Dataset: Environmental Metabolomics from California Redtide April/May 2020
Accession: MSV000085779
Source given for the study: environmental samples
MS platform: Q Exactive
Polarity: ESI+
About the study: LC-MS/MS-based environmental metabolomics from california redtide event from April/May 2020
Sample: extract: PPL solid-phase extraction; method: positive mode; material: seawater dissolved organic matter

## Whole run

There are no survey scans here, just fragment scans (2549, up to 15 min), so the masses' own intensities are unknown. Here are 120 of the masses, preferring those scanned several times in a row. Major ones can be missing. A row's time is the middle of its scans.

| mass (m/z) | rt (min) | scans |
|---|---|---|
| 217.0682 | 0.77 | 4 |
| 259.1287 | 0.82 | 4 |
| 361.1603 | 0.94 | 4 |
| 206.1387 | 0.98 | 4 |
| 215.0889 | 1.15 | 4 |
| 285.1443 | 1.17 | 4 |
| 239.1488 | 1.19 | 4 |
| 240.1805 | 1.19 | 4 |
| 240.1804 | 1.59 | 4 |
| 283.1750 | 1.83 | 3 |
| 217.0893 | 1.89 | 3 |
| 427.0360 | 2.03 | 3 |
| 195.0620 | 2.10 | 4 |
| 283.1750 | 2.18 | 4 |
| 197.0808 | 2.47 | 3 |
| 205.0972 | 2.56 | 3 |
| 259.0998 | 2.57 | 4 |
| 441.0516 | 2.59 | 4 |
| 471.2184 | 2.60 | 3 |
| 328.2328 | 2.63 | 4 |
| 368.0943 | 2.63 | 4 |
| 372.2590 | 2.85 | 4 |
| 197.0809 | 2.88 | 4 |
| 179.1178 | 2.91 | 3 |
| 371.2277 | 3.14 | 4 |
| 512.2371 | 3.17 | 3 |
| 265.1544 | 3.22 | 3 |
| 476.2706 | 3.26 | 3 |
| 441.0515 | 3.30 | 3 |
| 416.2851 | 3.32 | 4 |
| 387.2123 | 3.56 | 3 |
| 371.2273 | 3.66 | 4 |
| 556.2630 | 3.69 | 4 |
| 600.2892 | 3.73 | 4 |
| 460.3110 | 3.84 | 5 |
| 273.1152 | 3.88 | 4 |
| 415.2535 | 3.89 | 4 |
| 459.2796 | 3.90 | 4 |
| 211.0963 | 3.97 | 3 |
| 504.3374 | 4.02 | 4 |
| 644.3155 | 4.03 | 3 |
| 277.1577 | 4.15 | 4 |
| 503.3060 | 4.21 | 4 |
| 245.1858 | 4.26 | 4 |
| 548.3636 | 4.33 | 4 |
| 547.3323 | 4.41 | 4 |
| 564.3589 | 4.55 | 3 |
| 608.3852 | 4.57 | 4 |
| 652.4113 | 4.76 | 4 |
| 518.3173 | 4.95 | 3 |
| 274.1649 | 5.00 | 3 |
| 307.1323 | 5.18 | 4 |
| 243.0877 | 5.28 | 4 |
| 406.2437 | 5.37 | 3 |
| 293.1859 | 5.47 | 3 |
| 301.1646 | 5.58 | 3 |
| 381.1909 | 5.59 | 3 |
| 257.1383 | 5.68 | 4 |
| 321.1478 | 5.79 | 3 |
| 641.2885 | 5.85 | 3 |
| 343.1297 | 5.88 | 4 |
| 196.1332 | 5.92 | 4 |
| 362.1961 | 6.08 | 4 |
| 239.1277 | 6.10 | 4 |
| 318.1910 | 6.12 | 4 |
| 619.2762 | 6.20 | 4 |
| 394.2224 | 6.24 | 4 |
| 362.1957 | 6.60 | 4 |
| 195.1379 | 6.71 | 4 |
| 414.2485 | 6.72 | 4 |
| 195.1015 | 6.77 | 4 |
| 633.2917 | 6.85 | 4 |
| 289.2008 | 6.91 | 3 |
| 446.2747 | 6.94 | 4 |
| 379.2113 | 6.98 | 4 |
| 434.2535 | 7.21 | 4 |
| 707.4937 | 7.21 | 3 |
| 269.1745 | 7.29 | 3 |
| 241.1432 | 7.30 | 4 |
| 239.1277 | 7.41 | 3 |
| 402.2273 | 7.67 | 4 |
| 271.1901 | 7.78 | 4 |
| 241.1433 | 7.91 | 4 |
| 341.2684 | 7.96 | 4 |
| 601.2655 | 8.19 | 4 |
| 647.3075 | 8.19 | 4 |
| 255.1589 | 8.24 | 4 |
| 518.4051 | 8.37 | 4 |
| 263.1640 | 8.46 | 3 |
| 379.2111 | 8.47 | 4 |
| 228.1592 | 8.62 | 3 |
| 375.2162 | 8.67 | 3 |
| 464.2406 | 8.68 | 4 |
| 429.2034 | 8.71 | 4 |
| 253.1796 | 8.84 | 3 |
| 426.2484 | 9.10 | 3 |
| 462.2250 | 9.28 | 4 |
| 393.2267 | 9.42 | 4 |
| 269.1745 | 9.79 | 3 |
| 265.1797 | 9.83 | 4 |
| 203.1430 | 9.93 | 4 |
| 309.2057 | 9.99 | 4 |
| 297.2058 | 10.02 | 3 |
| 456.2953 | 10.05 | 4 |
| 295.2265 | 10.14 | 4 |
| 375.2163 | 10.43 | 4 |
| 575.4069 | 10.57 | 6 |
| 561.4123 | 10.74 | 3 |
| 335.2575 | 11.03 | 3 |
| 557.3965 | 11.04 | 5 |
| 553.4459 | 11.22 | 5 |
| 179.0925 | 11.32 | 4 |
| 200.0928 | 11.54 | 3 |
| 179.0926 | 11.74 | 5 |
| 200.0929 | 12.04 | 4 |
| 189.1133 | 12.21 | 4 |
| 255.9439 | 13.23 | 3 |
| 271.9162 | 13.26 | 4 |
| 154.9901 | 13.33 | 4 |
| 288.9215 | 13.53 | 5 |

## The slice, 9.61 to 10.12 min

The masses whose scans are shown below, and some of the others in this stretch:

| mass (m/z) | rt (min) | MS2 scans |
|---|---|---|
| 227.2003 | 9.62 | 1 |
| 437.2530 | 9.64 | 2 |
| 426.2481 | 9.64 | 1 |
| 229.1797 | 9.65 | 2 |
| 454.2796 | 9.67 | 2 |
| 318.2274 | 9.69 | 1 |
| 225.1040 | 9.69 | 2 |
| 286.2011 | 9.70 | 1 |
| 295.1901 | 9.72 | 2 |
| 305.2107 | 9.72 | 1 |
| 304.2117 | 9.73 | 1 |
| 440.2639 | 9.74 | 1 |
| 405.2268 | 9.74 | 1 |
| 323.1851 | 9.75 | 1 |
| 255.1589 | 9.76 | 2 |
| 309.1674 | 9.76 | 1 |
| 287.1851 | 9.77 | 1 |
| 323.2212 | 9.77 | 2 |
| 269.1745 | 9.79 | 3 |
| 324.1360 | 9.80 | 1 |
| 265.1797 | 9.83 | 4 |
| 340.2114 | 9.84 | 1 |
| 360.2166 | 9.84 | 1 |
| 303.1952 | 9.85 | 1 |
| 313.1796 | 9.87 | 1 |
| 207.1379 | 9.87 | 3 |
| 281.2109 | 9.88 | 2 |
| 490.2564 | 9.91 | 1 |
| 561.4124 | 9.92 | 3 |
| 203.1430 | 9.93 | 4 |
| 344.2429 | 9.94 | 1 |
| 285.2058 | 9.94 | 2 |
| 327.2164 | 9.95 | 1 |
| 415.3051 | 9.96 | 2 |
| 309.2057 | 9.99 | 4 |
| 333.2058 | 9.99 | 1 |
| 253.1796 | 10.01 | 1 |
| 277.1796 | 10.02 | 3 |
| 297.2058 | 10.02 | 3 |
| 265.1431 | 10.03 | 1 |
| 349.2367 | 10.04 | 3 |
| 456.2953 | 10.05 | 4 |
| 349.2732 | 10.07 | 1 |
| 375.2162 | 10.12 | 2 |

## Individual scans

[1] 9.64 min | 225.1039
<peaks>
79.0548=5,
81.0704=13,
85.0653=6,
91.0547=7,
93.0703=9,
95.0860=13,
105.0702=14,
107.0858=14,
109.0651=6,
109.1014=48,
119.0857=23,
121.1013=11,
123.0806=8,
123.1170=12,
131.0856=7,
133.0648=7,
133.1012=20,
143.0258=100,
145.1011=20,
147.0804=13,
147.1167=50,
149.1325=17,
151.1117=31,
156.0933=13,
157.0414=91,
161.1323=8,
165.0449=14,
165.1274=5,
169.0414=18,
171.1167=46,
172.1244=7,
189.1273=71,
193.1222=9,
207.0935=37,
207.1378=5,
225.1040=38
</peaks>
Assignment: Ion C13H18ClO+, likely [M+H]+ of C13H17ClO; structure open.
Fragment ions:
225.1040 precursor
207.0935 C13H16Cl+ (loss of H2O)
189.1273 C13H17O+ (loss of HCl)
171.1167 C13H15+
169.0414 C9H10ClO+ (loss of C4H8)
165.1274 C11H17O+ (loss of C2HCl)
161.1323 C12H17+ (loss of CHClO)
157.0414 C8H10ClO+ (loss of C5H8)
151.1117 C10H15O+ (loss of C3H3Cl)
149.1325 C11H17+ (loss of C2HClO)
147.1167 C11H15+ (loss of C2H3ClO)
147.0804 C10H11O+ (loss of C3H7Cl)
145.1011 C11H13+ (loss of C2H5ClO)
143.0258 C7H8ClO+ (loss of C6H10)
133.0648 C9H9O+ (loss of C4H9Cl)
131.0856 C10H11+ (loss of C3H7ClO)
123.1170 C9H15+
119.0857 C9H11+
109.1014 C8H13+
109.0651 C7H9O+
107.0858 C8H11+
105.0702 C8H9+
95.0860 C7H11+
93.0703 C7H9+
91.0547 C7H7+
85.0653 C5H9O+
81.0704 C6H9+
79.0548 C6H7+

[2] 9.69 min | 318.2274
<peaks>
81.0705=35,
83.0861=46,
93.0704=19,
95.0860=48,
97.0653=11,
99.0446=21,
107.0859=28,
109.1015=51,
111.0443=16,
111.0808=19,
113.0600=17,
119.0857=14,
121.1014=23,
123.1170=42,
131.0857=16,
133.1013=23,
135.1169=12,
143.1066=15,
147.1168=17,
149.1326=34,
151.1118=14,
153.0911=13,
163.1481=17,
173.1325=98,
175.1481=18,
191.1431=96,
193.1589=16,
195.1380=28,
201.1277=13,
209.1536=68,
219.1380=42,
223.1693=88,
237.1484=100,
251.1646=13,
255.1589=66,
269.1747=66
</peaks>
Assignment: Ion C16H32NO5+, likely [M+NH4]+ of C16H28O5; structure open.
Fragment ions:
269.1747 C15H25O4+
255.1589 C14H23O4+
251.1646 C15H23O3+
237.1484 C14H21O3+
223.1693 C14H23O2+
219.1380 C14H19O2+
209.1536 C13H21O2+
201.1277 C14H17O+
193.1589 C13H21O+
191.1431 C13H19O+
175.1481 C13H19+
173.1325 C13H17+
163.1481 C12H19+
153.0911 C9H13O2+
151.1118 C10H15O+
149.1326 C11H17+
147.1168 C11H15+
143.1066 C8H15O2+
135.1169 C10H15+
131.0857 C10H11+
123.1170 C9H15+
119.0857 C9H11+
113.0600 C6H9O2+
111.0808 C7H11O+
111.0443 C6H7O2+
109.1015 C8H13+
107.0859 C8H11+
99.0446 C5H7O2+
97.0653 C6H9O+
95.0860 C7H11+
93.0704 C7H9+
83.0861 C6H11+
81.0705 C6H9+

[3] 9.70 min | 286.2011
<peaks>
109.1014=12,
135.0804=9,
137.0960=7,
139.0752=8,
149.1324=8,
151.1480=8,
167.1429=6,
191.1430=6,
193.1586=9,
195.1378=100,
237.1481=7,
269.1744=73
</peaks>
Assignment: Composition C15H28NO4+; not identified further.
Fragment ions:
269.1744 C15H25O4+ (loss of NH3)
237.1481 C14H21O3+
195.1378 C12H19O2+ (loss of C3H9NO2)
193.1586 C13H21O+ (loss of C2H7NO3)
191.1430 C13H19O+
167.1429 C11H19O+
151.1480 C11H19+
149.1324 C11H17+
139.0752 C8H11O2+
137.0960 C9H13O+
135.0804 C9H11O+
109.1014 C8H13+

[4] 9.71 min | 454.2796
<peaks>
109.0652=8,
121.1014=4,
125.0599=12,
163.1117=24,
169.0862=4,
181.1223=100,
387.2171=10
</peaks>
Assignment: Ion C24H40NO7+, likely [M+NH4]+ of C24H36O7; structure open.
Fragment ions:
387.2171 C23H31O5+
181.1223 C11H17O2+
169.0862 C9H13O3+
163.1117 C11H15O+
125.0599 C7H9O2+
109.0652 C7H9O+

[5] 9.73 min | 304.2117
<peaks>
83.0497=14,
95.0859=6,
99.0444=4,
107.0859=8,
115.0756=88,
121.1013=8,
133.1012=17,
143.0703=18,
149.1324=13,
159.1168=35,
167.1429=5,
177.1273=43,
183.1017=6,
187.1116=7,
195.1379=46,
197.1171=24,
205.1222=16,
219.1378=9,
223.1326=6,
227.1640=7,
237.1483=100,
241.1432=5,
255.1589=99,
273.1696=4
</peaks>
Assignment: Composition C15H30NO5+; not identified further.
Fragment ions:
273.1696 C14H25O5+ (loss of CH5N)
255.1589 C14H23O4+
241.1432 C13H21O4+
237.1483 C14H21O3+
227.1640 C13H23O3+ (loss of C2H7NO2)
223.1326 C13H19O3+
219.1378 C14H19O2+
205.1222 C13H17O2+
195.1379 C12H19O2+
187.1116 C13H15O+
177.1273 C12H17O+
167.1429 C11H19O+
159.1168 C12H15+
149.1324 C11H17+
143.0703 C7H11O3+
115.0756 C6H11O2+
107.0859 C8H11+
99.0444 C5H7O2+
95.0859 C7H11+
83.0497 C5H7O+

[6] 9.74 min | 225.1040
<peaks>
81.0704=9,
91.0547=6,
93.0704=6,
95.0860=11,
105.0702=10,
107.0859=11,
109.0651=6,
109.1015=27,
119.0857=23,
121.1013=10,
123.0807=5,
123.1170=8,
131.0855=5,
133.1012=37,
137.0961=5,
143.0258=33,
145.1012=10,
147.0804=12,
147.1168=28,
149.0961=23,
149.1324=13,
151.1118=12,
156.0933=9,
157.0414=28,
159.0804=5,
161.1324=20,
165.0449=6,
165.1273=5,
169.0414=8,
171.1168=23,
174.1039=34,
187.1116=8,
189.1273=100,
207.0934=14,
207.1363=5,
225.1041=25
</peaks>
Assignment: Best ion formula, uncertain: C13H18ClO+.
Fragment ions:
225.1041 precursor
207.0934 C13H16Cl+ (loss of H2O)
189.1273 C13H17O+ (loss of HCl)
171.1168 C13H15+
169.0414 C9H10ClO+ (loss of C4H8)
165.1273 C11H17O+ (loss of C2HCl)
161.1324 C12H17+ (loss of CHClO)
157.0414 C8H10ClO+ (loss of C5H8)
151.1118 C10H15O+ (loss of C3H3Cl)
149.1324 C11H17+ (loss of C2HClO)
149.0961 C10H13O+ (loss of C3H5Cl)
147.1168 C11H15+ (loss of C2H3ClO)
147.0804 C10H11O+ (loss of C3H7Cl)
145.1012 C11H13+ (loss of C2H5ClO)
143.0258 C7H8ClO+ (loss of C6H10)
137.0961 C9H13O+ (loss of C4H5Cl)
131.0855 C10H11+ (loss of C3H7ClO)
123.1170 C9H15+
119.0857 C9H11+
109.1015 C8H13+
109.0651 C7H9O+
107.0859 C8H11+
105.0702 C8H9+
95.0860 C7H11+
93.0704 C7H9+
91.0547 C7H7+
81.0704 C6H9+

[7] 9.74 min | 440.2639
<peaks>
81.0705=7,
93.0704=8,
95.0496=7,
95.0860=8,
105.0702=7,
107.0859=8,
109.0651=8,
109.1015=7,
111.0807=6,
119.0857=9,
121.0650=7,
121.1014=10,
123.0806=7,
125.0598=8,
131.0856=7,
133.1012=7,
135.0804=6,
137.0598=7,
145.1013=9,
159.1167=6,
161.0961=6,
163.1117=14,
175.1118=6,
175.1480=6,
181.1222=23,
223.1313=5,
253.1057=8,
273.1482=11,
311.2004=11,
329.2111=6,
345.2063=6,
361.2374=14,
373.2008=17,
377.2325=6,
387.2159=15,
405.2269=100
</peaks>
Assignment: Ion C23H38NO7+, likely [M+NH4]+ of C23H34O7; structure open.
Fragment ions:
405.2269 C23H33O6+ (loss of H2O + NH3)
377.2325 C22H33O5+ (loss of CH5NO2)
373.2008 C22H29O5+
361.2374 C22H33O4+ (loss of CH5NO3)
345.2063 C21H29O4+
329.2111 C21H29O3+
311.2004 C21H27O2+
181.1222 C11H17O2+
175.1480 C13H19+
175.1118 C12H15O+
163.1117 C11H15O+
161.0961 C11H13O+
159.1167 C12H15+
145.1013 C11H13+
137.0598 C8H9O2+
135.0804 C9H11O+
131.0856 C10H11+
125.0598 C7H9O2+
121.0650 C8H9O+
119.0857 C9H11+
111.0807 C7H11O+
109.1015 C8H13+
109.0651 C7H9O+
107.0859 C8H11+
105.0702 C8H9+
95.0860 C7H11+
95.0496 C6H7O+
93.0704 C7H9+
81.0705 C6H9+

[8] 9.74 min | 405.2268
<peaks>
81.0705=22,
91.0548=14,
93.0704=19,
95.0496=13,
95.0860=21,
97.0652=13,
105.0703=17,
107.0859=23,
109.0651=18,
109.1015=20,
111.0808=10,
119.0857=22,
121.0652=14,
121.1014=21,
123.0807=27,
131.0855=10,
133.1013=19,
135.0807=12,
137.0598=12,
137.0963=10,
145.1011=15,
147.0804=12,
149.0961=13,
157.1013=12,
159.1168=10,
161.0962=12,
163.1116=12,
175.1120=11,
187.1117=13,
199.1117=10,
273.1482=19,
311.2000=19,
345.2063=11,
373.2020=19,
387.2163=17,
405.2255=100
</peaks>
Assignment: Elutes with scan 7, and together they fit one molecule, C23H34O7, as [M+NH4]+ there and [M+H-H2O]+ here. So this ion is probably C23H33O6+.
Fragment ions:
405.2255 precursor
387.2163 C23H31O5+ (loss of H2O)
373.2020 C22H29O5+ (loss of CH4O)
345.2063 C21H29O4+ (loss of C2H4O2)
311.2000 C21H27O2+ (loss of C2H6O4)
273.1482 C17H21O3+
199.1117 C14H15O+
187.1117 C13H15O+
175.1120 C12H15O+
163.1116 C11H15O+
161.0962 C11H13O+
159.1168 C12H15+
157.1013 C12H13+
149.0961 C10H13O+
147.0804 C10H11O+
145.1011 C11H13+
137.0963 C9H13O+
137.0598 C8H9O2+
135.0807 C9H11O+
131.0855 C10H11+
121.0652 C8H9O+
119.0857 C9H11+
111.0808 C7H11O+
109.1015 C8H13+
109.0651 C7H9O+
107.0859 C8H11+
105.0703 C8H9+
97.0652 C6H9O+
95.0860 C7H11+
95.0496 C6H7O+
93.0704 C7H9+
91.0548 C7H7+
81.0705 C6H9+

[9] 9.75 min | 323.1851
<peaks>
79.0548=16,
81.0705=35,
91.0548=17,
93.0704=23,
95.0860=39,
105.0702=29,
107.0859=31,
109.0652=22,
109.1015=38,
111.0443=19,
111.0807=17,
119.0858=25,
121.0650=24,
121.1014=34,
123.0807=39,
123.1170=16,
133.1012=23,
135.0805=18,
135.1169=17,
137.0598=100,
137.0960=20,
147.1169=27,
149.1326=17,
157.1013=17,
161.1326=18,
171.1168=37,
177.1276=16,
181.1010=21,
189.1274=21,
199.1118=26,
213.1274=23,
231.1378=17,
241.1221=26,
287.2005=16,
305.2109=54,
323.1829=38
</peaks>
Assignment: Ion C18H27O5+, likely [M+H]+ of C18H26O5; structure open.
Fragment ions:
323.1829 precursor
241.1221 C16H17O2+
231.1378 C15H19O2+ (loss of C3H8O3)
213.1274 C15H17O+
189.1274 C13H17O+
177.1276 C12H17O+
171.1168 C13H15+
161.1326 C12H17+
157.1013 C12H13+
149.1326 C11H17+
147.1169 C11H15+
137.0960 C9H13O+
137.0598 C8H9O2+
135.1169 C10H15+
135.0805 C9H11O+
123.1170 C9H15+
121.0650 C8H9O+
119.0858 C9H11+
111.0807 C7H11O+
111.0443 C6H7O2+
109.1015 C8H13+
109.0652 C7H9O+
107.0859 C8H11+
105.0702 C8H9+
95.0860 C7H11+
93.0704 C7H9+
91.0548 C7H7+
81.0705 C6H9+
79.0548 C6H7+

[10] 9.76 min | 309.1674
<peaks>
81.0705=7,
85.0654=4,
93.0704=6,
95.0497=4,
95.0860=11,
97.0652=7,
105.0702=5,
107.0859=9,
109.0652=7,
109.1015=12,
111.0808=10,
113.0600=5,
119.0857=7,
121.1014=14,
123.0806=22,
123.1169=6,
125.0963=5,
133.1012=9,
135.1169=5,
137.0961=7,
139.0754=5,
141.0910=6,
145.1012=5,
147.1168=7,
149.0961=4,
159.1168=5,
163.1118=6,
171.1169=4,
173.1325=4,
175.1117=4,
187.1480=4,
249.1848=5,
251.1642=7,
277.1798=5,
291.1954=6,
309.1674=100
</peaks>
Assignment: Ion C15H26NaO5+, likely [M+Na]+ of C15H26O5; structure open. Another ion of the same compound would help confirm this.
Fragment ions:
309.1674 precursor
251.1642 C15H23O3+
187.1480 C14H19+
175.1117 C12H15O+
173.1325 C13H17+
171.1169 C13H15+
163.1118 C11H15O+
159.1168 C12H15+
149.0961 C10H13O+
147.1168 C11H15+
145.1012 C11H13+
141.0910 C8H13O2+
139.0754 C8H11O2+
137.0961 C9H13O+
135.1169 C10H15+
125.0963 C8H13O+
123.1169 C9H15+
119.0857 C9H11+
113.0600 C6H9O2+
111.0808 C7H11O+
109.1015 C8H13+
109.0652 C7H9O+
107.0859 C8H11+
105.0702 C8H9+
97.0652 C6H9O+
95.0860 C7H11+
95.0497 C6H7O+
93.0704 C7H9+
85.0654 C5H9O+
81.0705 C6H9+

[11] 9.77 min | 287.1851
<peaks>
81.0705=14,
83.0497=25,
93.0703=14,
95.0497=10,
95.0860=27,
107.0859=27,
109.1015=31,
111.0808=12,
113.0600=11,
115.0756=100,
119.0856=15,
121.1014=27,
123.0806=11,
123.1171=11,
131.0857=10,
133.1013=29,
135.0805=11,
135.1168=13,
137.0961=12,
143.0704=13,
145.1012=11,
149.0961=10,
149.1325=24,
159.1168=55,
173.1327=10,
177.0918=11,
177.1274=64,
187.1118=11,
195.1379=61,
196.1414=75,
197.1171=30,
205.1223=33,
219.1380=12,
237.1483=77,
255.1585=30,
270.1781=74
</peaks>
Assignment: Comes out with scan 10, and together they fit one molecule, C15H26O5, as [M+Na]+ there and [M+H]+ here. The ion is then C15H27O5+.
Fragment ions:
255.1585 C14H23O4+ (loss of CH4O)
237.1483 C14H21O3+
219.1380 C14H19O2+
205.1223 C13H17O2+
197.1171 C11H17O3+ (loss of C4H10O2)
195.1379 C12H19O2+ (loss of C3H8O3)
187.1118 C13H15O+
177.1274 C12H17O+
173.1327 C13H17+
159.1168 C12H15+
149.1325 C11H17+
149.0961 C10H13O+
145.1012 C11H13+
143.0704 C7H11O3+
137.0961 C9H13O+
135.1168 C10H15+
135.0805 C9H11O+
131.0857 C10H11+
123.1171 C9H15+
119.0856 C9H11+
115.0756 C6H11O2+
113.0600 C6H9O2+
111.0808 C7H11O+
109.1015 C8H13+
107.0859 C8H11+
95.0860 C7H11+
95.0497 C6H7O+
93.0703 C7H9+
83.0497 C5H7O+
81.0705 C6H9+

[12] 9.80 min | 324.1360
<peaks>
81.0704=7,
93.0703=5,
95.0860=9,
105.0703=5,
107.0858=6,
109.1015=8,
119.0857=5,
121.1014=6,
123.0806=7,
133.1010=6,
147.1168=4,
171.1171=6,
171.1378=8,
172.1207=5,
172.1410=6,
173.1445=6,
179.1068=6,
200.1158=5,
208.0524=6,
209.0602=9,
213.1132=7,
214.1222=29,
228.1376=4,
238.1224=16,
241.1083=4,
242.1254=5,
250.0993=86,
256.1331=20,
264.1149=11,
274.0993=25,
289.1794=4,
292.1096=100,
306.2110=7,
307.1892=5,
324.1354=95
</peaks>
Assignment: Ion C17H23ClNO3+, likely [M+H]+ of C17H22ClNO3; structure open.
Fragment ions:
324.1354 precursor
292.1096 C16H19ClNO2+ (loss of CH4O)
274.0993 C16H17ClNO+
264.1149 C15H19ClNO+ (loss of C2H4O2)
256.1331 C16H18NO2+
250.0993 C14H17ClNO+ (loss of C3H6O2)
238.1224 C16H16NO+
228.1376 C15H18NO+ (loss of C2H5ClO2)
214.1222 C14H16NO+
208.0524 C11H11ClNO+
179.1068 C11H15O2+
171.1378 C10H19O2+
171.1171 C13H15+
147.1168 C11H15+
119.0857 C9H11+
109.1015 C8H13+
107.0858 C8H11+
105.0703 C8H9+
95.0860 C7H11+
93.0703 C7H9+
81.0704 C6H9+

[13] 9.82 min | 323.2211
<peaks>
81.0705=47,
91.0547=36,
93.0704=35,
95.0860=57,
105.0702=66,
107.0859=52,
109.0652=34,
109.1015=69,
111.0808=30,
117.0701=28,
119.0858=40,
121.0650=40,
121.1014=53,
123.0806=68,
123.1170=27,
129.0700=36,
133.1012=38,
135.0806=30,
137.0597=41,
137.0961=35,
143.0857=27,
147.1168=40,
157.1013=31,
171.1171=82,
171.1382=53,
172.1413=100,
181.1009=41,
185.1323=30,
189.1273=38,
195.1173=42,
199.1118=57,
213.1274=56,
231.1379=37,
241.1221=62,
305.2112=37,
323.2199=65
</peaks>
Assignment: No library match. No confident formula. Precursor loses H2O to 305.2112. Small ions: 171.1382 C10H19O2+, 147.1168 C11H15+, 137.0961 C9H13O+, 135.0806 C9H11O+, 123.1170 C9H15+, 121.0650 C8H9O+, 119.0858 C9H11+, 117.0701 C9H9+, 111.0808 C7H11O+, 109.1015 C8H13+, 109.0652 C7H9O+, 107.0859 C8H11+, 105.0702 C8H9+, 95.0860 C7H11+, 93.0704 C7H9+, 91.0547 C7H7+. Commonly read as 91.0547 (benzyl or tropylium), though other structures fit.

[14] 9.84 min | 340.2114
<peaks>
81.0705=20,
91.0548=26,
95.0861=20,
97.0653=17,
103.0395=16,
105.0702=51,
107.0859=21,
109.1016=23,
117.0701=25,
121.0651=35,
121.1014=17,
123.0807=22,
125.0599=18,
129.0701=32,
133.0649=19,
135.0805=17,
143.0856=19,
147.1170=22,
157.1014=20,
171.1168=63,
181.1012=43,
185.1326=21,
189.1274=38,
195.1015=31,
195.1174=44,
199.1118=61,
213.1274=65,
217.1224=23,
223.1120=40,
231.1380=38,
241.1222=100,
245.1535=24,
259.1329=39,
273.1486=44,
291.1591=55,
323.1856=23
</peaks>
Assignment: Composition C18H30NO5+; not identified further.
Fragment ions:
323.1856 C18H27O5+ (loss of NH3)
291.1591 C17H23O4+
273.1486 C17H21O3+
259.1329 C16H19O3+
245.1535 C16H21O2+
241.1222 C16H17O2+
231.1380 C15H19O2+
223.1120 C16H15O+
213.1274 C15H17O+
195.1174 C15H15+
195.1015 C11H15O3+
189.1274 C13H17O+
185.1326 C14H17+
181.1012 C14H13+
171.1168 C13H15+
157.1014 C12H13+
147.1170 C11H15+
143.0856 C11H11+
135.0805 C9H11O+
133.0649 C9H9O+
129.0701 C10H9+
125.0599 C7H9O2+
121.0651 C8H9O+
117.0701 C9H9+
109.1016 C8H13+
107.0859 C8H11+
105.0702 C8H9+
103.0395 C4H7O3+
97.0653 C6H9O+
95.0861 C7H11+
91.0548 C7H7+
81.0705 C6H9+

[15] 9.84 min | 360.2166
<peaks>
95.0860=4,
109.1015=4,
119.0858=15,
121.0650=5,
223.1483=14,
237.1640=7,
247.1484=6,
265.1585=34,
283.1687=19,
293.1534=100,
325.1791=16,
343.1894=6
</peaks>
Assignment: Ion C21H30NO4+, likely [M+NH4]+ of C21H26O4; structure open.
Fragment ions:
293.1534 C20H21O2+
283.1687 C19H23O2+ (loss of C2H7NO2)
265.1585 C19H21O+
247.1484 C19H19+
237.1640 C18H21+
223.1483 C17H19+
121.0650 C8H9O+
119.0858 C9H11+
109.1015 C8H13+
95.0860 C7H11+

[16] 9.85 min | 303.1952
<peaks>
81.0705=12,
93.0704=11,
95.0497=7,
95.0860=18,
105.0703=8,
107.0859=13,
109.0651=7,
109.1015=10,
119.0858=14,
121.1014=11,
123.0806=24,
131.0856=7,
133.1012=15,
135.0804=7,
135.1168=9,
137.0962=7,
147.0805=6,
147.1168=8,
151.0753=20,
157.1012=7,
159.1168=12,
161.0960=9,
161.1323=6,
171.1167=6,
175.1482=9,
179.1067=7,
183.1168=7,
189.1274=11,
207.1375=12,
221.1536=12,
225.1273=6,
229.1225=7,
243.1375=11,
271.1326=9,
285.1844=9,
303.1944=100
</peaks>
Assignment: Composition C19H27O3+; not identified further.
Fragment ions:
303.1944 precursor
285.1844 C19H25O2+ (loss of H2O)
243.1375 C16H19O2+ (loss of C3H8O)
229.1225 C15H17O2+ (loss of C4H10O)
225.1273 C16H17O+
221.1536 C14H21O2+ (loss of C5H6O)
207.1375 C13H19O2+ (loss of C6H8O)
189.1274 C13H17O+
183.1168 C14H15+
179.1067 C11H15O2+
175.1482 C13H19+
171.1167 C13H15+
161.1323 C12H17+
161.0960 C11H13O+
159.1168 C12H15+
157.1012 C12H13+
151.0753 C9H11O2+
147.1168 C11H15+
147.0805 C10H11O+
137.0962 C9H13O+
135.1168 C10H15+
135.0804 C9H11O+
131.0856 C10H11+
119.0858 C9H11+
109.1015 C8H13+
109.0651 C7H9O+
107.0859 C8H11+
105.0703 C8H9+
95.0860 C7H11+
95.0497 C6H7O+
93.0704 C7H9+
81.0705 C6H9+

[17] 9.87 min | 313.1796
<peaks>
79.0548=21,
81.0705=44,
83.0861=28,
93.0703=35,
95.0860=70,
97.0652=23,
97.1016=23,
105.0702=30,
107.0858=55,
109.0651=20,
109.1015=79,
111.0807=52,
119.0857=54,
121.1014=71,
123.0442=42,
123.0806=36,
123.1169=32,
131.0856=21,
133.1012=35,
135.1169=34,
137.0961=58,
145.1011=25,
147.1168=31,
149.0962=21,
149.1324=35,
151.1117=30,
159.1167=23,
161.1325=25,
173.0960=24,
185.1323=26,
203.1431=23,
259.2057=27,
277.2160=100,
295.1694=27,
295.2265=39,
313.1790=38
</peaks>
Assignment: Best ion formula, uncertain: C20H25O3+.
Fragment ions:
313.1790 precursor
295.1694 C20H23O2+ (loss of H2O)
203.1431 C14H19O+
185.1323 C14H17+
173.0960 C12H13O+
161.1325 C12H17+
159.1167 C12H15+
151.1117 C10H15O+
149.1324 C11H17+
149.0962 C10H13O+
147.1168 C11H15+
145.1011 C11H13+
137.0961 C9H13O+
135.1169 C10H15+
131.0856 C10H11+
123.1169 C9H15+
123.0442 C7H7O2+
119.0857 C9H11+
111.0807 C7H11O+
109.1015 C8H13+
109.0651 C7H9O+
107.0858 C8H11+
105.0702 C8H9+
97.1016 C7H13+
97.0652 C6H9O+
95.0860 C7H11+
93.0703 C7H9+
83.0861 C6H11+
81.0705 C6H9+
79.0548 C6H7+

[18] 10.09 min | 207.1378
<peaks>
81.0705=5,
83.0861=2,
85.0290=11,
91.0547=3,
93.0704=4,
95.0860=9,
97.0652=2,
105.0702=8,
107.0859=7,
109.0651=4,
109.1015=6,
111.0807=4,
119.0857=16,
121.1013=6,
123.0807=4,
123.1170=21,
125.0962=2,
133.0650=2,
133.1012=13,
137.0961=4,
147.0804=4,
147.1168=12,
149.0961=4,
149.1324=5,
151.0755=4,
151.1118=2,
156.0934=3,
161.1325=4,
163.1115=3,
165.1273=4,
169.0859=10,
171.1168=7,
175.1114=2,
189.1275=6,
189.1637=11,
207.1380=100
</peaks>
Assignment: Composition C13H19O2+; not identified further.
Fragment ions:
207.1380 precursor
189.1275 C13H17O+ (loss of H2O)
175.1114 C12H15O+ (loss of CH4O)
171.1168 C13H15+ (loss of 2 H2O)
165.1273 C11H17O+ (loss of C2H2O)
163.1115 C11H15O+ (loss of C2H4O)
161.1325 C12H17+ (loss of CH2O2)
156.0934 C12H12+•
151.1118 C10H15O+ (loss of C3H4O)
151.0755 C9H11O2+ (loss of C4H8)
149.1324 C11H17+ (loss of C2H2O2)
149.0961 C10H13O+ (loss of C3H6O)
147.1168 C11H15+ (loss of C2H4O2)
147.0804 C10H11O+ (loss of C3H8O)
137.0961 C9H13O+ (loss of C4H6O)
133.0650 C9H9O+ (loss of C4H10O)
125.0962 C8H13O+ (loss of C5H6O)
123.1170 C9H15+ (loss of C4H4O2)
119.0857 C9H11+ (loss of C4H8O2)
111.0807 C7H11O+ (loss of C6H8O)
109.1015 C8H13+ (loss of C5H6O2)
109.0651 C7H9O+ (loss of C6H10O)
107.0859 C8H11+
105.0702 C8H9+
97.0652 C6H9O+
95.0860 C7H11+
93.0704 C7H9+
91.0547 C7H7+
85.0290 C4H5O2+
83.0861 C6H11+
81.0705 C6H9+

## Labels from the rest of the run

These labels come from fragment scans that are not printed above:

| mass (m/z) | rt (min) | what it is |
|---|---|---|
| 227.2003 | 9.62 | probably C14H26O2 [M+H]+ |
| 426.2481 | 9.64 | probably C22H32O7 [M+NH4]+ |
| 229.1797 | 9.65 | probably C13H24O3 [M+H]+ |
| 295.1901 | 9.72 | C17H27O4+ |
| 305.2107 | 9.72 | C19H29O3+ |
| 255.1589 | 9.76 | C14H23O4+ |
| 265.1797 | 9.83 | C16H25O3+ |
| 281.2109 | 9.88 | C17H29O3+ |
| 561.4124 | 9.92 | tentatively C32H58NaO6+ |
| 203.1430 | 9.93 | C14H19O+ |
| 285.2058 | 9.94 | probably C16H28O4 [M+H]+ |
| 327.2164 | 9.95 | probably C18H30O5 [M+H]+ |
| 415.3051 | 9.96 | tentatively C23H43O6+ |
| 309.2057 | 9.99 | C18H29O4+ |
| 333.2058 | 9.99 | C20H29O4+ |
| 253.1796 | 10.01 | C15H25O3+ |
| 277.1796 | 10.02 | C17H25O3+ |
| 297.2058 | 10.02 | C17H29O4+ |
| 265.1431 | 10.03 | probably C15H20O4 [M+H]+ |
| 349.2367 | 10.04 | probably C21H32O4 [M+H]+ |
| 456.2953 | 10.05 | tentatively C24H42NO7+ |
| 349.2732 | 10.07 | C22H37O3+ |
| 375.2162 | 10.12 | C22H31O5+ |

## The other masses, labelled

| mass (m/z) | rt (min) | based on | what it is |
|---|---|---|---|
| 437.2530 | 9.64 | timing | probably [M+H]+ of the molecule that gives 454.2796 (C24H36O7) |
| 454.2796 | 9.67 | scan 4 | probably C24H36O7 [M+NH4]+ |
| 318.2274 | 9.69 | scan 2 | probably C16H28O5 [M+NH4]+ |
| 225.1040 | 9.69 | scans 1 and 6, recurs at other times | probably C13H17ClO [M+H]+ (perhaps background, or a peak's tail) |
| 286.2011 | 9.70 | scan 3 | C15H28NO4+ |
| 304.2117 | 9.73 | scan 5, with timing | probably [M+NH4]+ of the molecule that gives 287.1851 (C15H26O5) |
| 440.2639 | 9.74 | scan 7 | probably C23H34O7 [M+NH4]+ |
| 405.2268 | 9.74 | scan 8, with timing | probably [M+H-H2O]+ of the molecule that gives 440.2639 (C23H34O7) |
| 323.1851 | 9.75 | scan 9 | probably C18H26O5 [M+H]+ |
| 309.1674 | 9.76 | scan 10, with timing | probably [M+Na]+ of the molecule that gives 287.1851 (C15H26O5) |
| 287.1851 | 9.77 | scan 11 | probably C15H26O5 [M+H]+ |
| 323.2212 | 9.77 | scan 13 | not assigned |
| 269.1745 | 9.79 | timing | probably [M+H-H2O]+ of the molecule that gives 287.1851 (C15H26O5) |
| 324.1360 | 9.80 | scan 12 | probably C17H22ClNO3 [M+H]+ |
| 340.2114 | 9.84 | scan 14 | C18H30NO5+ |
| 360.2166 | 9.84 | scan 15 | probably C21H26O4 [M+NH4]+ |
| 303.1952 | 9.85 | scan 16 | C19H27O3+ |
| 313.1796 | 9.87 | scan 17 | tentatively C20H25O3+ |
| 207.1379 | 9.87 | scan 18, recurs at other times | C13H19O2+ (perhaps background, or a peak's tail) |
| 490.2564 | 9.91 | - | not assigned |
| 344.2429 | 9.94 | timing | probably [M+NH4]+ of the molecule that gives 327.2164 (C18H30O5) |

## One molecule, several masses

- At 9.67 min, 2 masses probably come from one molecule, C24H36O7: 454.2796 [M+NH4]+ and 437.2530 [M+H]+.
- At 9.74 min, 2 masses probably come from one molecule, C23H34O7: 440.2639 [M+NH4]+ and 405.2268 [M+H-H2O]+.
- At 9.77 min, 4 masses probably come from one molecule, C15H26O5: 287.1851 [M+H]+, 309.1674 [M+Na]+, 304.2117 [M+NH4]+ and 269.1745 [M+H-H2O]+.
- At 9.95 min, 2 masses probably come from one molecule, C18H30O5: 327.2164 [M+H]+ and 344.2429 [M+NH4]+.